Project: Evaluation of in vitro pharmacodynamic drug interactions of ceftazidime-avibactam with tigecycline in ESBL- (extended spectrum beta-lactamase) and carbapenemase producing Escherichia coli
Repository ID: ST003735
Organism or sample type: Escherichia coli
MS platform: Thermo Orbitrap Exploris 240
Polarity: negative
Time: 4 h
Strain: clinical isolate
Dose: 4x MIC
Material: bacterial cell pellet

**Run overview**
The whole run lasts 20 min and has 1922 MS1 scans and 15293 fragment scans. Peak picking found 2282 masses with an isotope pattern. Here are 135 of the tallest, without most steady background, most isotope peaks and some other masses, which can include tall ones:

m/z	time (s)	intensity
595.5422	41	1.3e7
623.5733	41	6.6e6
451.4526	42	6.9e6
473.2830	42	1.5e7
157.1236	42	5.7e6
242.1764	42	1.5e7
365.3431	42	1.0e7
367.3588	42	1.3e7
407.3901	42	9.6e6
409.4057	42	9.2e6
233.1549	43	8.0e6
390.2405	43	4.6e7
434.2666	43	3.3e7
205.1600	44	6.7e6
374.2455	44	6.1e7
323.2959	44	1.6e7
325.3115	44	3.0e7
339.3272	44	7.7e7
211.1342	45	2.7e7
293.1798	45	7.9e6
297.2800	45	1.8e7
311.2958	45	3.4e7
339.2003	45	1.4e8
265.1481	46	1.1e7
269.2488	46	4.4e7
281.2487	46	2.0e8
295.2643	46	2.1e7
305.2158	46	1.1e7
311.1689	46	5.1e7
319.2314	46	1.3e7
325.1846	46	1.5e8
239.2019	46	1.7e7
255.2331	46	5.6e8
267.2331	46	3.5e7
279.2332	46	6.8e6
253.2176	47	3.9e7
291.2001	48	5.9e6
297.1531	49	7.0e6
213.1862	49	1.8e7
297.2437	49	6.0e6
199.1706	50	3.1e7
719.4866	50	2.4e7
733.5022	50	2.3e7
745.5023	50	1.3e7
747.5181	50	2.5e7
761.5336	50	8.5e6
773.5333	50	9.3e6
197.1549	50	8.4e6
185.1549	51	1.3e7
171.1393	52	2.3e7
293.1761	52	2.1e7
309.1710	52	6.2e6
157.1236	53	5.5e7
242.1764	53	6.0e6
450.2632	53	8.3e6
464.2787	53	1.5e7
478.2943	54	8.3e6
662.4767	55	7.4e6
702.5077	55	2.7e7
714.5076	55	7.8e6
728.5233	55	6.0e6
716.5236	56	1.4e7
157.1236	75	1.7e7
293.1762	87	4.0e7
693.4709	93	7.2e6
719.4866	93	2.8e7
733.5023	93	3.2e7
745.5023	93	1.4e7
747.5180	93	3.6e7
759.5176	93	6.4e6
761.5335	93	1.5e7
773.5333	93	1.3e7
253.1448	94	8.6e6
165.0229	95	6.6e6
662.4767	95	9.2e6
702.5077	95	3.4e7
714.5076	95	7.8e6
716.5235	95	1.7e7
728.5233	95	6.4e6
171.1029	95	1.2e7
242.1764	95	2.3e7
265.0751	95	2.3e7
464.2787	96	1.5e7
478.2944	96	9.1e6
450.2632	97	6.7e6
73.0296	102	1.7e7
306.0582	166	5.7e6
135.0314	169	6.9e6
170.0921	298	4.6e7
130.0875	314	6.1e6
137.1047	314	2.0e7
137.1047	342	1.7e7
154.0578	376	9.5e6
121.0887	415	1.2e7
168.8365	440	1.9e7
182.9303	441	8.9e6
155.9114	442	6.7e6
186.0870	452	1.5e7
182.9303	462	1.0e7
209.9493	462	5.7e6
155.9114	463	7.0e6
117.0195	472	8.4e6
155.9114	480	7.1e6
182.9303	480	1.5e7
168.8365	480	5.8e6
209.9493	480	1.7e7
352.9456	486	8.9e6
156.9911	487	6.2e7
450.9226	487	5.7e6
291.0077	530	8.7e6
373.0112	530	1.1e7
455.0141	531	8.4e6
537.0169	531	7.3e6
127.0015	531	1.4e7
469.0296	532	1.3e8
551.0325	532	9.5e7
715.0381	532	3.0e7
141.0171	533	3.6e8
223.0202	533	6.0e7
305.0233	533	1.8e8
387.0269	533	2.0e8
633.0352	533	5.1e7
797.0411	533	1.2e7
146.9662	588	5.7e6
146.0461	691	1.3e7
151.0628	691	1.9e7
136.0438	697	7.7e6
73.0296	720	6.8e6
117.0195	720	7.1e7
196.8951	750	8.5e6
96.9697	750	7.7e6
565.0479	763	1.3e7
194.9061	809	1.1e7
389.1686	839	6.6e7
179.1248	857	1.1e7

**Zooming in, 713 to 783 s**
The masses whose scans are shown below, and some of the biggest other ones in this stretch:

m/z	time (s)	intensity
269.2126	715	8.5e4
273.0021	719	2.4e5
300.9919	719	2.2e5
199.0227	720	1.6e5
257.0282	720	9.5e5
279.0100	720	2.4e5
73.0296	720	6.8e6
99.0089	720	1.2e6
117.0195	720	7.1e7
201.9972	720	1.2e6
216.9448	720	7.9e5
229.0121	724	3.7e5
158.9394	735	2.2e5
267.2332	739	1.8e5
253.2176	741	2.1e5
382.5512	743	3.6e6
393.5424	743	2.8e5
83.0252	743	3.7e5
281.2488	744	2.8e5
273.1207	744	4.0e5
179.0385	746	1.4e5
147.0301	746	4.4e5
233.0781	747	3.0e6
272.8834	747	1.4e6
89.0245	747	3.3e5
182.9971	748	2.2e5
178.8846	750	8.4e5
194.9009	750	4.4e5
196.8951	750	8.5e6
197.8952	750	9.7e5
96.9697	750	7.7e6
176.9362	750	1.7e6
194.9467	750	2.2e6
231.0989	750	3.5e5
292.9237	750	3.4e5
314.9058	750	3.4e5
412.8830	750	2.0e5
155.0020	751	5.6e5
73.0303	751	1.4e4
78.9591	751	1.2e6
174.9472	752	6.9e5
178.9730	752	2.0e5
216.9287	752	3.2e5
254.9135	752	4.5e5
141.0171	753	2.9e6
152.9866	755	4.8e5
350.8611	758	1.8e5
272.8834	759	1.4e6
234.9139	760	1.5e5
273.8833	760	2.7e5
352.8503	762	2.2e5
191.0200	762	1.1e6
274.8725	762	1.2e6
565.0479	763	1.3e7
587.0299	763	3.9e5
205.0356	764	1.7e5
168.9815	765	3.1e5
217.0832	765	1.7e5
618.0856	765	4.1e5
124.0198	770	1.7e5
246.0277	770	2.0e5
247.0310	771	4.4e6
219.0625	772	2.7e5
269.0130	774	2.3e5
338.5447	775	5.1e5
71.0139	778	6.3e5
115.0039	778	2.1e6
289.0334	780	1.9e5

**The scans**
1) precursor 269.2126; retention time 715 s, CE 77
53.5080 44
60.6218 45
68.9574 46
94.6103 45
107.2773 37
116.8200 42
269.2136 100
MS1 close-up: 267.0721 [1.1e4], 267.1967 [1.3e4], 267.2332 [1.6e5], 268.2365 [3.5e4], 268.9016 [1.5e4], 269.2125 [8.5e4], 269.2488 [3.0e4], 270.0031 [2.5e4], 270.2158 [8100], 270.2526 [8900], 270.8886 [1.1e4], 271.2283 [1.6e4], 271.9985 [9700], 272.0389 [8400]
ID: Composition C16H29O3-; not identified further. Possibly formed in the source. Much of the strong signal is not assigned to this ion.

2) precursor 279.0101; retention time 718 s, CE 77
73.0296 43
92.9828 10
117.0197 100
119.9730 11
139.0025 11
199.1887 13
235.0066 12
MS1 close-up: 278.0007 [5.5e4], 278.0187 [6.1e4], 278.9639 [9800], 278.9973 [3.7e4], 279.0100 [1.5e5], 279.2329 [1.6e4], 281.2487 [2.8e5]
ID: Candidate ion formulas, none certain: C7H7N2O10- 0.08.

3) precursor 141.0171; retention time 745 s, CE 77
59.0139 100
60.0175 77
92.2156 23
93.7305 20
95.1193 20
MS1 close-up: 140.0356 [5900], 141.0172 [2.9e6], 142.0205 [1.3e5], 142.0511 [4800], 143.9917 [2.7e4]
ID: Ion formula probably C4H6NaO4-. Another ion of the same compound would help confirm this. Much of the strong signal is not assigned to this ion.

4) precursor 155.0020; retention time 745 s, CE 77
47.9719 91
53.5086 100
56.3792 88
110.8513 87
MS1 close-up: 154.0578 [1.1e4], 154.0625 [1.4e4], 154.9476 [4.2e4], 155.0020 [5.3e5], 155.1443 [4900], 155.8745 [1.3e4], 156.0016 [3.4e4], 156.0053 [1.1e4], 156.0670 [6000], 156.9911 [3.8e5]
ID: Ion formula probably C3H7O5S-. This scan alone may not settle the call. Much of the strong signal is not assigned to this ion.

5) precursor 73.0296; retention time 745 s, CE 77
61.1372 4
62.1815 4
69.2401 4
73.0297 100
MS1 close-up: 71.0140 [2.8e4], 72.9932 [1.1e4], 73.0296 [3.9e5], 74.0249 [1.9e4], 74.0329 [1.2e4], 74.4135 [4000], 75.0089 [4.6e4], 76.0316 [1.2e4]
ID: Ion formula probably C3H5O2-. This scan alone may not settle the call.

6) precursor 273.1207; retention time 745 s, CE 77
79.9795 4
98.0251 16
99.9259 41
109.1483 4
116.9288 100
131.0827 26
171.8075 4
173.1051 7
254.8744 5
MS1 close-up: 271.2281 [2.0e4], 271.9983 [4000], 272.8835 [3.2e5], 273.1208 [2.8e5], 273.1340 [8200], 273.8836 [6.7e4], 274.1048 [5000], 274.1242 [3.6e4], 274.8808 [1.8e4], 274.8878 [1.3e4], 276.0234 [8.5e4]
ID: Ion formula probably C10H17N4O5-. Much of the strong signal is not assigned to this ion. The spectrum may be mixed.

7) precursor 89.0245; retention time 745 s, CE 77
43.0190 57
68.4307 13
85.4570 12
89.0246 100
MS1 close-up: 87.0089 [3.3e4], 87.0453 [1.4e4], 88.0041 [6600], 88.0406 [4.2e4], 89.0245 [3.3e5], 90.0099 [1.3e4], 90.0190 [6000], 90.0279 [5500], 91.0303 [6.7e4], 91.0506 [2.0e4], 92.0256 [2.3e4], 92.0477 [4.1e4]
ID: Composition C3H5O3-; not identified further. This scan alone may not settle the call.
Assigned peaks:
43.0190 C2H3O- loss of CH2O2
89.0246 precursor

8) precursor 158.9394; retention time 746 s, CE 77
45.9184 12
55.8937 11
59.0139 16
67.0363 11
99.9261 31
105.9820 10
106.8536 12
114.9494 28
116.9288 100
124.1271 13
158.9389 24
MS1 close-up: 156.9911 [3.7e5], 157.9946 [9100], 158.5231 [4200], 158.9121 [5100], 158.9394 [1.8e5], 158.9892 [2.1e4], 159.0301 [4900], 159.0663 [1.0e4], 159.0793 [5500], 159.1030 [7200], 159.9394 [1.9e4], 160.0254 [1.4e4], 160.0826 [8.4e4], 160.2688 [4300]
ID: Reads as metal adduct ion.

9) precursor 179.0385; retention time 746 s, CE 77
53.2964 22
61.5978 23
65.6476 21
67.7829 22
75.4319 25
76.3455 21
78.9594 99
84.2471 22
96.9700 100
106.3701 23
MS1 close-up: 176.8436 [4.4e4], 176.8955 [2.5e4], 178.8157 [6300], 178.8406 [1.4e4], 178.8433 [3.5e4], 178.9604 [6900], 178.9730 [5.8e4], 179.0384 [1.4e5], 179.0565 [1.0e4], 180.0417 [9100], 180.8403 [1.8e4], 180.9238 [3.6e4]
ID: Reads as inorganic or metal-containing ion. This scan alone may not settle the call. The spectrum may be mixed.

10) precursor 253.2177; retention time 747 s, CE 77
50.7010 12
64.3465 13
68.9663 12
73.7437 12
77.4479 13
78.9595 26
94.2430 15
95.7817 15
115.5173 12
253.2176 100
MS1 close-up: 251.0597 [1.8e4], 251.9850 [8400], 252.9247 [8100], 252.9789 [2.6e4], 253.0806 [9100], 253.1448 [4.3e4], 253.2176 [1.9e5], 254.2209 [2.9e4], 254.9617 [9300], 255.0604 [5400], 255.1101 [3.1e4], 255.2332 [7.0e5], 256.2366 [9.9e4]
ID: Composition C16H29O2-; not identified further. This scan alone may not settle the call. Much of the strong signal is not assigned to this ion.

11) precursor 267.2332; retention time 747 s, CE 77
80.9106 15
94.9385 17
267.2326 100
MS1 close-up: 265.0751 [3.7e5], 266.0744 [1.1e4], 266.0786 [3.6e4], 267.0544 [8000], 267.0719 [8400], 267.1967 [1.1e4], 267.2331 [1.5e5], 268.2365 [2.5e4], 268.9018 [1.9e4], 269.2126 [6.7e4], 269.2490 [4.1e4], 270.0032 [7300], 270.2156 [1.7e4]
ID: Ion formula probably C17H31O2-. This scan alone may not settle the call.

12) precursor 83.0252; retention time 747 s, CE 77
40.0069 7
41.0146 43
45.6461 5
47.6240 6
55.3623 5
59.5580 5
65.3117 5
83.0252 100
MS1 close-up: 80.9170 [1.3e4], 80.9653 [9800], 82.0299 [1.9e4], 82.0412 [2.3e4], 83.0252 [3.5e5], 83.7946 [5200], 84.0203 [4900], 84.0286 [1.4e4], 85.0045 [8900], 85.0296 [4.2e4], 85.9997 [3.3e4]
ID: Ion C3H3N2O-, likely [M-H]- of C3H4N2O; structure open.
Chance of each structure for C3H4N2O [M-H]-:
N-cyanoacetamide, CC(=O)NC#N: 45%
other: 55%

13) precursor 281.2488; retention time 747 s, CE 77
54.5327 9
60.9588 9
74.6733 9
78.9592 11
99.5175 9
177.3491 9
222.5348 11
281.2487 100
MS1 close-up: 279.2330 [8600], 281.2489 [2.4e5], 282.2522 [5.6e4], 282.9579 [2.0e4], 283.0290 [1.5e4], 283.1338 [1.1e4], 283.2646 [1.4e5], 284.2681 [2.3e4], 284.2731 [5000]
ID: Composition C18H33O2-; not identified further. This scan alone may not settle the call.

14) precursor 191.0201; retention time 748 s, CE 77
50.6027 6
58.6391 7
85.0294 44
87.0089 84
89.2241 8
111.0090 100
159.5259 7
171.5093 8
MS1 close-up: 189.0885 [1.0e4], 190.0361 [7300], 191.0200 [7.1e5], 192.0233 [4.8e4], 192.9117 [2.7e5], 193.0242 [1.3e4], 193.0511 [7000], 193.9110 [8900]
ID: [M-H]- of C6H8O7; probably Citric acid, O=C(O)CC(O)(CC(=O)O)C(=O)O or a near isomer. Class: Carboxylic acids and derivatives.
Assigned peaks:
85.0294 C4H5O2- loss of C2H2O5
87.0089 C3H3O3- loss of C3H4O4
111.0090 C5H3O3- loss of CH4O4
Chance of each structure for C6H8O7 [M-H]-:
Citric acid, O=C(O)CC(O)(CC(=O)O)C(=O)O: 39%
2-[(3R)-3,5,5-trihydroxy-2-oxooxolan-3-yl]acetic acid, O=C(O)CC1(O)CC(O)(O)OC1=O: 4%
2-(dioxiran-3-ylmethyl)-2-hydroxybutanedioic acid, O=C(O)CC(O)(CC1OO1)C(=O)O: 3%
other: 54%

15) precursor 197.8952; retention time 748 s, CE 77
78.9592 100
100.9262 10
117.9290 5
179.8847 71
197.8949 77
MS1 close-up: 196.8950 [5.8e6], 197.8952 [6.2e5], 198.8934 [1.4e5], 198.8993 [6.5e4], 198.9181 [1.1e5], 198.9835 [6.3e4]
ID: Reads as inorganic or metal-containing ion.

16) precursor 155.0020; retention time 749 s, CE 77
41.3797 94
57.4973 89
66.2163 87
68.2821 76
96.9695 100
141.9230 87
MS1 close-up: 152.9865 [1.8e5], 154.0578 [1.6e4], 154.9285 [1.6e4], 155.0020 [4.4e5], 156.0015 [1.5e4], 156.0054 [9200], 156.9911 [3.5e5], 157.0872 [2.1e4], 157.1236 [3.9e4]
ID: Ion formula probably C3H7O5S-. This scan alone may not settle the call. Much of the strong signal is not assigned to this ion.

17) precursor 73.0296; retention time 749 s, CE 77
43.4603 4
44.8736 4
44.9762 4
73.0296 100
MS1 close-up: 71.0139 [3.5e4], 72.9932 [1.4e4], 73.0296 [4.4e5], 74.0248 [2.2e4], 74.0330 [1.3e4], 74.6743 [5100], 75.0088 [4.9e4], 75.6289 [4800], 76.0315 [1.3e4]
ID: Composition C3H5O2-; not identified further. This scan alone may not settle the call.

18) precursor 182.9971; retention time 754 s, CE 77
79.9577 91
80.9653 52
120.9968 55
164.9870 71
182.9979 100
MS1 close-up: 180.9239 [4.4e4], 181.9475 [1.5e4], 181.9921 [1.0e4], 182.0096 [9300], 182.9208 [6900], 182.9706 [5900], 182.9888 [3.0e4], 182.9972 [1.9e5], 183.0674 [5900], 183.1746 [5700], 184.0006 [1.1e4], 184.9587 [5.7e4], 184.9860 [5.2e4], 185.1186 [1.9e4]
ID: Composition C4H7O6S-; not identified further.
Assigned peaks:
80.9653 HO3S- loss of C4H6O3
120.9968 C3H5O3S- loss of CH2O3
164.9870 C4H5O5S- loss of H2O
182.9979 precursor

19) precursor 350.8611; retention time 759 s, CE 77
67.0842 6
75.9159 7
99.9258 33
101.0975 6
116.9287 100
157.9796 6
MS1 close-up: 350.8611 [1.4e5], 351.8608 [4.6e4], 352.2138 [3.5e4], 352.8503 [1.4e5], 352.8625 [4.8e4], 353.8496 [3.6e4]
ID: Reads as inorganic or metal-containing ion.

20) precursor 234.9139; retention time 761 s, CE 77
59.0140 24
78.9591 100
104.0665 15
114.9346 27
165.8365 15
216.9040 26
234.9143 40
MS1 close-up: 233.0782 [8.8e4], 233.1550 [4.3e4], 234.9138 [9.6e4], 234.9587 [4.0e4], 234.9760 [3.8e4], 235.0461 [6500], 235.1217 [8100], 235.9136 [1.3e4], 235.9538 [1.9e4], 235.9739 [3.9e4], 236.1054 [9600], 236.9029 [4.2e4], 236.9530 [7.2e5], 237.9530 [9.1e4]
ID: Reads as inorganic or metal-containing ion.

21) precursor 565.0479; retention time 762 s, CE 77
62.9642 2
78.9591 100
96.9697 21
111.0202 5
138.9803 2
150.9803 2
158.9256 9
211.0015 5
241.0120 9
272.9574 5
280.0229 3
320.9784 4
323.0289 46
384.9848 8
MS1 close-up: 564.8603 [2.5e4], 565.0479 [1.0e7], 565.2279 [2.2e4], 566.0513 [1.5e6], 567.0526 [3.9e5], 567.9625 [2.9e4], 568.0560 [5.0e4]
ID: C15H24N2O17P2, seen as [M-H]-. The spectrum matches Uridine diphosphate glucose, O=c1ccn(C2OC(COP(=O)(O)OP(=O)(O)OC3OC(CO)C(O)C(O)C3O)C(O)C2O)c(=O)[nH]1 (MSI level 2). Isomers are not excluded. Belongs to Nucleosides, nucleotides, and analogues > Pyrimidine nucleotides.
Assigned peaks:
78.9591 O3P-
96.9697 H2O4P-
111.0202 C4H3N2O2-
138.9803 C2H4O5P-
150.9803 C3H4O5P-
211.0015 C5H8O7P-
241.0120 C6H10O8P-
272.9574 C5H7O9P2-
280.0229 C8H11NO8P-
320.9784 C6H11O11P2-
323.0289 C9H12N2O9P-
384.9848 C9H11N2O11P2- loss of C6H12O6

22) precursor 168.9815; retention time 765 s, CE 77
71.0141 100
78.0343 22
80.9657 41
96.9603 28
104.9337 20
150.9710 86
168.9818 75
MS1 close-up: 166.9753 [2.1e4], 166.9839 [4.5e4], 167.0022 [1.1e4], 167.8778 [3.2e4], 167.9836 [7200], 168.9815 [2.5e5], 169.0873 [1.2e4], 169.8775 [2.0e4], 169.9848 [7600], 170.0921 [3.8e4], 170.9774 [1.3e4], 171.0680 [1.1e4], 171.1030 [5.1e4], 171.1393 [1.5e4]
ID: [M-H]- of C3H6O6S, probably 3-sulfolactic acid, O=C(O)C(O)CS(=O)(=O)O.
Assigned peaks:
71.0141 C3H3O2- loss of H2O4S
80.9657 HO3S- loss of C3H4O3
96.9603 HO4S- loss of C3H4O2
150.9710 C3H3O5S- loss of H2O
168.9818 precursor
Chance of each structure for C3H6O6S [M-H]-:
3-sulfolactic acid, O=C(O)C(O)CS(=O)(=O)O: 75%
other: 25%

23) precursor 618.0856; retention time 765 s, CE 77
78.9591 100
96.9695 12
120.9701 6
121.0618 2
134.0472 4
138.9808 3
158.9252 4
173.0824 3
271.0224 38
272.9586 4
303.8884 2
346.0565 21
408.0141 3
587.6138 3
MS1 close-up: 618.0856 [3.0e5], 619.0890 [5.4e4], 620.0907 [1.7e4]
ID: Composition C17H26N5O16P2-; not identified further. Class: Purine nucleotides.
Assigned peaks:
78.9591 O3P-
96.9695 H2O4P-
120.9701 C2H2O4P-
134.0472 C5H4N5-

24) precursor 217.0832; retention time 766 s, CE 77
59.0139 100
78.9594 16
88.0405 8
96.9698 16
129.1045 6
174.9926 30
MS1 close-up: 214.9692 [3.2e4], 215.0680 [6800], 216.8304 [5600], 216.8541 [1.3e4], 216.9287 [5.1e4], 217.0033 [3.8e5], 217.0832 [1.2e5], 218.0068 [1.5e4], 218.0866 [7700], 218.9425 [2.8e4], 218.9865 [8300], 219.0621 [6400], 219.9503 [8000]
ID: Ion C8H13N2O5-, likely [M-H]- of C8H14N2O5; structure open. Class: Carboxylic acids and derivatives.
Assigned peaks:
59.0139 C2H3O2- loss of C6H10N2O3
88.0405 C3H6NO2- loss of C5H7NO3
Chance of each structure for C8H14N2O5 [M-H]-:
Alanine glutamate, CC(N)C(=O)NC(CCC(=O)O)C(=O)O: 22%
CC(=O)OCC(NC(=O)C(C)N)C(=O)O (in silico): 13%
other: 65%

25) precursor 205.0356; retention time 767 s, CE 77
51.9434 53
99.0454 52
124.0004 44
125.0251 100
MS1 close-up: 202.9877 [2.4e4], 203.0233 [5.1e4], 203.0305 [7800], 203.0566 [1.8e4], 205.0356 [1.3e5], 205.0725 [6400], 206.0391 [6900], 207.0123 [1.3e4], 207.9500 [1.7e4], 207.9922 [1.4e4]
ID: Composition C7H9O7-; not identified further.
Assigned peaks:
99.0454 C5H7O2- loss of C2H2O5
125.0251 C6H5O3- loss of CH4O4

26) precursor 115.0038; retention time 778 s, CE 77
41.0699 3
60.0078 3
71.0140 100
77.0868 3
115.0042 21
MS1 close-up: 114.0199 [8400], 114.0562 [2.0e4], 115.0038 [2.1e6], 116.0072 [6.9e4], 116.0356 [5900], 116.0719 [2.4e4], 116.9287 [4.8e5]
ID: Ion C4H3O4-, likely [M-H]- of C4H4O4; structure open.
Assigned peaks:
71.0140 C3H3O2- loss of CO2
115.0042 precursor
Chance of each structure for C4H4O4 [M-H]-:
Fumaric acid, O=C(O)C=CC(=O)O: 41%
2-oxooxetane-3-carboxylic acid, O=C(O)C1COC1=O: 10%
3-hydroxy-4-oxobut-2-enoic acid, O=CC(O)=CC(=O)O: 6%
other: 43%

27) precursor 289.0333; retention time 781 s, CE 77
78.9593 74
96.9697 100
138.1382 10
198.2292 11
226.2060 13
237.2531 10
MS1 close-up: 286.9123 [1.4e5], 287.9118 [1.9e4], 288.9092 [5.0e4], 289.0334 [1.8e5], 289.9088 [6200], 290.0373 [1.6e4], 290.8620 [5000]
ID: Ion C7H14O10P-, likely [M-H]- of C7H15O10P; structure open.
Assigned peaks:
78.9593 O3P-
96.9697 H2O4P- loss of C7H12O6
Chance of each structure:
glycero-manno-heptose 7-phosphate, O=P(O)(O)OCC(O)C1OC(O)C(O)C(O)C1O as [M-H]-: 44%
Sedoheptulose 7-phosphate, O=C(CO)C(O)C(O)C(O)C(O)COP(=O)(O)O as [M-H]-: 5%
glycero-manno-heptose 1-phosphate, O=P(O)(O)OC1OC(C(O)CO)C(O)C(O)C1O as [M-H]-: 5%
Ribulose 5-phosphate, O=C(CO)C(O)C(O)COP(=O)(O)O as [M+CH3COO]-: 3%
other: 43%

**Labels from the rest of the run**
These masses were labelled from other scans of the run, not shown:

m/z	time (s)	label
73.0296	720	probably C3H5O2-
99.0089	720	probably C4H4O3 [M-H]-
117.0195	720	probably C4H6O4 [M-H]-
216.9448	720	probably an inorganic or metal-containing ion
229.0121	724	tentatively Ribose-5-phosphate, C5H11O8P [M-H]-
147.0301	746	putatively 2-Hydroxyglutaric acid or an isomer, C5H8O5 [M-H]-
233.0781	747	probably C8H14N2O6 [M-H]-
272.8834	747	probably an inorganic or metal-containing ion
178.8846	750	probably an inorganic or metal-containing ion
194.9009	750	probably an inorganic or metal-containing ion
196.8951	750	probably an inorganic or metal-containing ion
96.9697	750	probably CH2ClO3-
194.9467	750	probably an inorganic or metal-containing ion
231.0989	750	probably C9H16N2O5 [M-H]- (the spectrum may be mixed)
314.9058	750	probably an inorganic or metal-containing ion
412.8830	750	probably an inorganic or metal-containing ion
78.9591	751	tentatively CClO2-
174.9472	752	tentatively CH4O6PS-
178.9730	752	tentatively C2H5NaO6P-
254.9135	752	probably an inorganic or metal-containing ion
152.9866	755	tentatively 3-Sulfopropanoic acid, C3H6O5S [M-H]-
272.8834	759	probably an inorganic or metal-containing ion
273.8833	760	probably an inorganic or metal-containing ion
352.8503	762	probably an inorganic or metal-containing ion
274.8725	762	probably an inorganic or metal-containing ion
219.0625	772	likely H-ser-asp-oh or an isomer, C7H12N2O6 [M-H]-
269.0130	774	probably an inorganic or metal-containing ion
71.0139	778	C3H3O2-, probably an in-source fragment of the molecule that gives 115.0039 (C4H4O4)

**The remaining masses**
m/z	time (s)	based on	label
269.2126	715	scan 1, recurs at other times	probably C16H29O3- (the spectrum may be mixed) (perhaps background, or a peak's tail)
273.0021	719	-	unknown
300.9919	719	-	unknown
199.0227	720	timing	probably [M-H+CH3COONa]- of the molecule that gives 117.0195 (C4H6O4)
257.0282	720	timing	probably [2M+Na-2H]- of the molecule that gives 117.0195 (C4H6O4)
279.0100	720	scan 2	unknown
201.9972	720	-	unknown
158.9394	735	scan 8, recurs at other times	probably a metal adduct ion (perhaps background, or a peak's tail)
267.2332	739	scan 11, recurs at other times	tentatively C17H31O2- (perhaps background, or a peak's tail)
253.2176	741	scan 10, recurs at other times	probably C16H29O2- (the spectrum may be mixed) (perhaps background, or a peak's tail)
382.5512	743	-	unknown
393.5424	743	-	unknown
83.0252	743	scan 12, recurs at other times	probably C3H4N2O [M-H]- (perhaps background, or a peak's tail)
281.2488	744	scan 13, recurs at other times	probably C18H33O2- (perhaps background, or a peak's tail)
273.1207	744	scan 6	tentatively C10H17N4O5- (the spectrum may be mixed)
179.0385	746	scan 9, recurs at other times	probably an inorganic or metal-containing ion (perhaps background, or a peak's tail)
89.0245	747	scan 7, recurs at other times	probably C3H5O3- (perhaps background, or a peak's tail)
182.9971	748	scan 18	C4H7O6S-
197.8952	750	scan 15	probably an inorganic or metal-containing ion
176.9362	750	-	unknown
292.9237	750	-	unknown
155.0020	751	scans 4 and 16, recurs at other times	tentatively C3H7O5S- (the spectrum may be mixed) (perhaps background, or a peak's tail)
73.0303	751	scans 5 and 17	tentatively C3H5O2-
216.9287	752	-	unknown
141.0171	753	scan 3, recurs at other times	tentatively C4H6NaO4- (the spectrum may be mixed) (perhaps background, or a peak's tail)
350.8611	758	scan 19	probably an inorganic or metal-containing ion
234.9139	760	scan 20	probably an inorganic or metal-containing ion
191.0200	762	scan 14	likely Citric acid or an isomer, C6H8O7 [M-H]-
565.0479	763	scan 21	putatively Uridine diphosphate glucose or an isomer, C15H24N2O17P2 [M-H]-
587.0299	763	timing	probably [M+Na-2H]- of the molecule that gives 565.0479 (putatively Uridine diphosphate glucose or an isomer)
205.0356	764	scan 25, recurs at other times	C7H9O7- (perhaps background, or a peak's tail)
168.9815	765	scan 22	likely 3-sulfolactic acid, C3H6O6S [M-H]-
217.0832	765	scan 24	probably C8H14N2O5 [M-H]-
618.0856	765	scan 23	C17H26N5O16P2-
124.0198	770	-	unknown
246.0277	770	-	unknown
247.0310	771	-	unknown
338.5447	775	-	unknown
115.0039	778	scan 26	probably C4H4O4 [M-H]-
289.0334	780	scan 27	probably C7H15O10P [M-H]-

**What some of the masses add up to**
- At 720 s, 3 masses probably come from one molecule, C4H6O4: 117.0195 [M-H]-, 199.0227 [M-H+CH3COONa]- and 257.0282 [2M+Na-2H]-.
- At 763 s, 2 masses probably come from one molecule, putatively Uridine diphosphate glucose or an isomer (C15H24N2O17P2): 565.0479 [M-H]- and 587.0299 [M+Na-2H]-.
- At 778 s, 2 masses probably come from one molecule, C4H4O4: 115.0039 [M-H]- and 71.0139 fragment.